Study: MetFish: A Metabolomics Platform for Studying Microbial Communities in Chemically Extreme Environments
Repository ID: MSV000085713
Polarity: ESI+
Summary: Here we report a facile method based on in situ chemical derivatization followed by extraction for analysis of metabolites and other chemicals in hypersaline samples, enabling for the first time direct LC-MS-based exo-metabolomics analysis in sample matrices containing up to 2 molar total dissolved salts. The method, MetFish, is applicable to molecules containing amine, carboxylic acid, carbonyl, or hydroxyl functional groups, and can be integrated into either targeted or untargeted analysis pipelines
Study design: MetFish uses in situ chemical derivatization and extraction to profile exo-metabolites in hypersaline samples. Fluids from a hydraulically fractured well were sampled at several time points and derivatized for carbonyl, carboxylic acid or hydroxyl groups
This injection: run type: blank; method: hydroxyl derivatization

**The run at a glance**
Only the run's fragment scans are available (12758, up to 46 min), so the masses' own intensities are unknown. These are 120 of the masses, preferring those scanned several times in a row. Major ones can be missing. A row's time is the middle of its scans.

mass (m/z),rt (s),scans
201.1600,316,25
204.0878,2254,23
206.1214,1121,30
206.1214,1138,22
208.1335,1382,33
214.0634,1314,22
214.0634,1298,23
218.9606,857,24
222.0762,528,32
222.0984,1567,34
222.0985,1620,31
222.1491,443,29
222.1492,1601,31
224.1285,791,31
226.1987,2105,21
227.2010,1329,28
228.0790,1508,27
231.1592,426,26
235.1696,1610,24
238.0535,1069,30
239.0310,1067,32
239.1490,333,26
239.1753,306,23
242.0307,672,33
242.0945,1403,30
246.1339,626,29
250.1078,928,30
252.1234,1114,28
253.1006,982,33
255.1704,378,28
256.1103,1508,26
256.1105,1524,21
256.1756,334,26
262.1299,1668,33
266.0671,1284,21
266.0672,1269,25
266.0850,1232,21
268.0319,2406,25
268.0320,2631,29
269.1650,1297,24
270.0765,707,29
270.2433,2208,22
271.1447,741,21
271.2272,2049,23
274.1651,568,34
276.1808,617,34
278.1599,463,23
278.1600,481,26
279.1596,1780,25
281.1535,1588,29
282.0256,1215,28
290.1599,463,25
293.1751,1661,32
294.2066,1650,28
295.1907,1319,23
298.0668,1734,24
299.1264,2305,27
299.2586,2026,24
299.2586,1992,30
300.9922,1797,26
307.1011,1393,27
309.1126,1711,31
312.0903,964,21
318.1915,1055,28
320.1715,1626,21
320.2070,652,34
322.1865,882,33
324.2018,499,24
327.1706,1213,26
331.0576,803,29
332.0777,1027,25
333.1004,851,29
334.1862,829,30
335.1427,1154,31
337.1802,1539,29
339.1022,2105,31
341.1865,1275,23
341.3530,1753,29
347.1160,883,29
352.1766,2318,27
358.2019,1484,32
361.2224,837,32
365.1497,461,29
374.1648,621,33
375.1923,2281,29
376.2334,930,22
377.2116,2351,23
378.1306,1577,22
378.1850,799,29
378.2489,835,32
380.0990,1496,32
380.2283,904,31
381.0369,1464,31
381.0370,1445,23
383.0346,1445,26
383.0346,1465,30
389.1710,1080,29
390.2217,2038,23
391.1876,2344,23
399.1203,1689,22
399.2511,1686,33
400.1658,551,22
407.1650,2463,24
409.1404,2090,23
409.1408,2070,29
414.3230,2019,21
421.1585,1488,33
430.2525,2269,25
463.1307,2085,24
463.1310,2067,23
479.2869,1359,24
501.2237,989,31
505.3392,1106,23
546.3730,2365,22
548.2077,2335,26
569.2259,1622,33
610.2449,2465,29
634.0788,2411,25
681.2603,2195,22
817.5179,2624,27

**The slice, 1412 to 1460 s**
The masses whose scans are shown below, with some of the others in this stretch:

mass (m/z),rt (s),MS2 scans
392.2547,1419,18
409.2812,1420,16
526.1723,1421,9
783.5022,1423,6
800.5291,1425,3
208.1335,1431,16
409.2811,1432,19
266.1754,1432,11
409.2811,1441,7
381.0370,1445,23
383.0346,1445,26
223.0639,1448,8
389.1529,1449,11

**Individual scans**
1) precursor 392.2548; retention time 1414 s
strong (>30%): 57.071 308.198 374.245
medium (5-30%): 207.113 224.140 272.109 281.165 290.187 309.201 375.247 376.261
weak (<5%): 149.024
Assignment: Ion formula probably C21H34N3O4+. Estimated probability 0.75.
Peak assignments: 374.245 C21H32N3O3+ (loss of H2O) | 308.198 C16H26N3O3+ (loss of C5H8O) | 290.187 C16H24N3O2+ | 281.165 C18H21N2O+ | 224.140 C11H18N3O2+ | 207.113 C11H15N2O2+ | 149.024 C8H5O3+ | 57.071 C4H9+

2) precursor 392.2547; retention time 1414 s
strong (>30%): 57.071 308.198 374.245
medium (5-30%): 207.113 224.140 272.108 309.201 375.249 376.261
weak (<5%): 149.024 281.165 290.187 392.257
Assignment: Ion formula probably C21H34N3O4+. Estimated probability 0.75.
Peak assignments: 392.257 C21H34N3O4+ precursor | 374.245 C21H32N3O3+ (loss of H2O) | 308.198 C16H26N3O3+ (loss of C5H8O) | 281.165 C18H21N2O+ | 224.140 C11H18N3O2+ | 207.113 C11H15N2O2+ | 57.071 C4H9+

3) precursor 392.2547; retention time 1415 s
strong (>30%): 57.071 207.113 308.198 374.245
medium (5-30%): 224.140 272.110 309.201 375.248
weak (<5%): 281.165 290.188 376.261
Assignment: Ion formula probably C21H34N3O4+. Estimated probability 0.75.
Peak assignments: 374.245 C21H32N3O3+ (loss of H2O) | 308.198 C16H26N3O3+ (loss of C5H8O) | 290.188 C16H24N3O2+ | 224.140 C11H18N3O2+ | 207.113 C11H15N2O2+ | 57.071 C4H9+

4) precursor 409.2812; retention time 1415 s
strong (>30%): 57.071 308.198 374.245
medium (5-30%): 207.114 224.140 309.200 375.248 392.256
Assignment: Ion formula probably C21H37N4O4+. Estimated probability 0.57.
Peak assignments: 392.256 C21H34N3O4+ (loss of NH3) | 374.245 C21H32N3O3+ (loss of H2O + NH3) | 308.198 C16H26N3O3+ | 224.140 C11H18N3O2+ | 207.114 C11H15N2O2+ | 57.071 C4H9+

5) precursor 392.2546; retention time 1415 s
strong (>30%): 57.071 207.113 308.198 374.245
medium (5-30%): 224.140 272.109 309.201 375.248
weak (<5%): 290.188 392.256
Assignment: Ion formula probably C21H34N3O4+. Estimated probability 0.75.
Peak assignments: 392.256 C21H34N3O4+ precursor | 374.245 C21H32N3O3+ (loss of H2O) | 308.198 C16H26N3O3+ (loss of C5H8O) | 290.188 C16H24N3O2+ | 224.140 C11H18N3O2+ | 207.113 C11H15N2O2+ | 57.071 C4H9+

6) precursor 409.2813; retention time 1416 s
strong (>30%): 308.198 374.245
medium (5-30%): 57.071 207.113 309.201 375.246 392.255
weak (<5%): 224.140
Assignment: Ion formula probably C21H37N4O4+. Estimated probability 0.57.
Peak assignments: 392.255 C21H34N3O4+ (loss of NH3) | 374.245 C21H32N3O3+ (loss of H2O + NH3) | 308.198 C16H26N3O3+ | 207.113 C11H15N2O2+ | 57.071 C4H9+

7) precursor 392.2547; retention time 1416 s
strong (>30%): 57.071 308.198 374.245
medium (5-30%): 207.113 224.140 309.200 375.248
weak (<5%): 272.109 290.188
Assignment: Ion formula probably C21H34N3O4+. Estimated probability 0.75.
Peak assignments: 374.245 C21H32N3O3+ (loss of H2O) | 308.198 C16H26N3O3+ (loss of C5H8O) | 224.140 C11H18N3O2+ | 207.113 C11H15N2O2+ | 57.071 C4H9+

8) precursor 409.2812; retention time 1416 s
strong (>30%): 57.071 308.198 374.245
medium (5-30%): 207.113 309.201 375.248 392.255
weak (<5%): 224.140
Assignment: Ion formula probably C21H37N4O4+. Estimated probability 0.57.
Peak assignments: 392.255 C21H34N3O4+ (loss of NH3) | 374.245 C21H32N3O3+ (loss of H2O + NH3) | 308.198 C16H26N3O3+ | 224.140 C11H18N3O2+ | 207.113 C11H15N2O2+ | 57.071 C4H9+

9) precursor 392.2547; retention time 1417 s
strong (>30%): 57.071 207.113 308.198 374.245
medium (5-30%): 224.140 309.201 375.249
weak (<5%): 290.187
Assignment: Ion formula probably C21H34N3O4+. Estimated probability 0.75.
Peak assignments: 374.245 C21H32N3O3+ (loss of H2O) | 308.198 C16H26N3O3+ (loss of C5H8O) | 290.187 C16H24N3O2+ | 224.140 C11H18N3O2+ | 207.113 C11H15N2O2+ | 57.071 C4H9+

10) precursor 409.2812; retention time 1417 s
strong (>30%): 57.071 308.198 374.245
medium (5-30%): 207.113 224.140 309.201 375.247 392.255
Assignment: Ion formula probably C21H37N4O4+. Estimated probability 0.57.
Peak assignments: 392.255 C21H34N3O4+ (loss of NH3) | 374.245 C21H32N3O3+ (loss of H2O + NH3) | 308.198 C16H26N3O3+ | 224.140 C11H18N3O2+ | 207.113 C11H15N2O2+ | 57.071 C4H9+

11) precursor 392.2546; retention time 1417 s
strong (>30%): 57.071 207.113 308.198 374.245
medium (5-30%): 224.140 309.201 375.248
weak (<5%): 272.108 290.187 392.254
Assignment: Ion formula probably C21H34N3O4+. Estimated probability 0.75.
Peak assignments: 392.254 C21H34N3O4+ precursor | 374.245 C21H32N3O3+ (loss of H2O) | 308.198 C16H26N3O3+ (loss of C5H8O) | 290.187 C16H24N3O2+ | 224.140 C11H18N3O2+ | 207.113 C11H15N2O2+ | 57.071 C4H9+

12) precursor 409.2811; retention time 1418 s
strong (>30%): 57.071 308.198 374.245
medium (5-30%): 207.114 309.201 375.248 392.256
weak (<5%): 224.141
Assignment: Ion formula probably C21H37N4O4+. Estimated probability 0.57.
Peak assignments: 392.256 C21H34N3O4+ (loss of NH3) | 374.245 C21H32N3O3+ (loss of H2O + NH3) | 308.198 C16H26N3O3+ | 224.141 C11H18N3O2+ | 207.114 C11H15N2O2+ | 57.071 C4H9+

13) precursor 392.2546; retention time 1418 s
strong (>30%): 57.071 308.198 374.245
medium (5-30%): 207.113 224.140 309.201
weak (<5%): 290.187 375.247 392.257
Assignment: Ion formula probably C21H34N3O4+. Estimated probability 0.75.
Peak assignments: 392.257 C21H34N3O4+ precursor | 374.245 C21H32N3O3+ (loss of H2O) | 308.198 C16H26N3O3+ (loss of C5H8O) | 290.187 C16H24N3O2+ | 224.140 C11H18N3O2+ | 207.113 C11H15N2O2+ | 57.071 C4H9+

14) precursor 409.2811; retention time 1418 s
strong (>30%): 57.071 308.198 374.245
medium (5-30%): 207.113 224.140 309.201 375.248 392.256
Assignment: Ion formula probably C21H37N4O4+. Estimated probability 0.57.
Peak assignments: 392.256 C21H34N3O4+ (loss of NH3) | 374.245 C21H32N3O3+ (loss of H2O + NH3) | 308.198 C16H26N3O3+ | 224.140 C11H18N3O2+ | 207.113 C11H15N2O2+ | 57.071 C4H9+

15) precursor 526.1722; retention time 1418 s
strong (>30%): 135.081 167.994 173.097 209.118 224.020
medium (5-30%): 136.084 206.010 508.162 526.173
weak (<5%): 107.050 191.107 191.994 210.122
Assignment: Ion C28H32NO5S2+, likely [M+H]+ of C28H31NO5S2; structure open. Estimated probability 0.97.
Peak assignments: 526.173 C28H32NO5S2+ precursor | 508.162 C28H30NO4S2+ (loss of H2O) | 224.020 C10H10NOS2+ | 209.118 C12H17O3+ | 173.097 C12H13O+ | 135.081 C9H11O+
Chance of each structure for C28H31NO5S2 [M+H]+: CC(C)(c1ccc(OCC(O)CO)cc1)c1ccc(OCC(O)CSc2nc3ccccc3s2)cc1 (in silico), p=0.22 | not listed, p=0.78

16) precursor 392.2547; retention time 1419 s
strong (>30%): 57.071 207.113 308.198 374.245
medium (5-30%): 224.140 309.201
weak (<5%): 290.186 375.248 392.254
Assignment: Ion formula probably C21H34N3O4+. Estimated probability 0.75.
Peak assignments: 392.254 C21H34N3O4+ precursor | 374.245 C21H32N3O3+ (loss of H2O) | 308.198 C16H26N3O3+ (loss of C5H8O) | 224.140 C11H18N3O2+ | 207.113 C11H15N2O2+ | 57.071 C4H9+

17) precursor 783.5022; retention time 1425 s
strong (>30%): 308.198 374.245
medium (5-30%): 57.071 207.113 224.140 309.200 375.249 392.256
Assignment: Ion formula probably C42H67N6O8+. Another ion of the same compound would help confirm this. Estimated probability 0.70.
Peak assignments: 224.140 C11H18N3O2+ | 207.113 C11H15N2O2+ | 57.071 C4H9+

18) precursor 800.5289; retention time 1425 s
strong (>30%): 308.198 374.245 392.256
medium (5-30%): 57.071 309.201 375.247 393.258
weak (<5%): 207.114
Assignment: Ion formula probably C42H70N7O8+. Another ion of the same compound would help confirm this. Estimated probability 0.73.
Peak assignments: 57.071 C4H9+

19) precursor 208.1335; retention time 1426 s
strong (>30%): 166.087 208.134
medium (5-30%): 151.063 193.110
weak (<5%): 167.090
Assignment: Ion formula C12H18NO2+; adduct and structure open. Estimated probability 0.99.
Peak assignments: 208.134 C12H18NO2+ precursor | 193.110 C11H15NO2+• | 166.087 C9H12NO2+ (loss of C3H6) | 151.063 C8H9NO2+•

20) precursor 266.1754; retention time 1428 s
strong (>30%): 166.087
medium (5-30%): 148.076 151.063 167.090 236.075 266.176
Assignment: [M+H]+ of C15H23NO3; a weak lead is 6-hydroxyhexyl 4-(dimethylamino)benzoate, CN(C)c1ccc(C(=O)OCCCCCCO)cc1 or something close to it. Estimated probability 0.50.
Peak assignments: 266.176 C15H24NO3+ precursor | 166.087 C9H12NO2+ | 148.076 C9H10NO+
Chance of each structure for C15H23NO3 [M+H]+: 6-hydroxyhexyl 4-(dimethylamino)benzoate, CN(C)c1ccc(C(=O)OCCCCCCO)cc1, p=0.27 | 2-butoxyethyl 4-(dimethylamino)benzoate, CCCCOCCOC(=O)c1ccc(N(C)C)cc1, p=0.14 | CN(C)c1ccc(C(=O)OC(C)(C)C(C)(C)O)cc1 (in silico), p=0.05 | not listed, p=0.54

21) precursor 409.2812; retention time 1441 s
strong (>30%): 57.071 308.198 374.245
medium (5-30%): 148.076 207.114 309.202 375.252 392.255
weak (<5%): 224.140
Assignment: Ion formula probably C21H37N4O4+. Estimated probability 0.57.
Peak assignments: 392.255 C21H34N3O4+ (loss of NH3) | 374.245 C21H32N3O3+ (loss of H2O + NH3) | 308.198 C16H26N3O3+ | 207.114 C11H15N2O2+ | 148.076 C9H10NO+ | 57.071 C4H9+

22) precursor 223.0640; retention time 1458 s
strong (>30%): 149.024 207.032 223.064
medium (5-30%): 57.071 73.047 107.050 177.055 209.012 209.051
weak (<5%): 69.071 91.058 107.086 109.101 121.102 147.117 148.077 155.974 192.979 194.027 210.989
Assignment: By mass alone: 107.050 C7H7O+, 57.071 C4H9+. No confident formula. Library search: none.

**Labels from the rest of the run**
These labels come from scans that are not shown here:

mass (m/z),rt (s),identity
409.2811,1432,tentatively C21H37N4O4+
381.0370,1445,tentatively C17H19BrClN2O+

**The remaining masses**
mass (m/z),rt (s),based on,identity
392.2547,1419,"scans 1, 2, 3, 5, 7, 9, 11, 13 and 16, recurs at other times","tentatively C21H34N3O4+ (perhaps background, or a peak's tail)"
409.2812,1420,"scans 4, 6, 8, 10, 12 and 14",tentatively C21H37N4O4+
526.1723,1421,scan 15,probably C28H31NO5S2 [M+H]+
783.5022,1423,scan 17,tentatively C42H67N6O8+
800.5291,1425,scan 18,tentatively C42H70N7O8+
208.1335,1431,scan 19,C12H18NO2+
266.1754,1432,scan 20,"tentatively 6-hydroxyhexyl 4-(dimethylamino)benzoate or an isomer, C15H23NO3 [M+H]+"
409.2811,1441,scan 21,tentatively C21H37N4O4+
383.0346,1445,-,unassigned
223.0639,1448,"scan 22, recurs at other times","unassigned (perhaps background, or a peak's tail)"
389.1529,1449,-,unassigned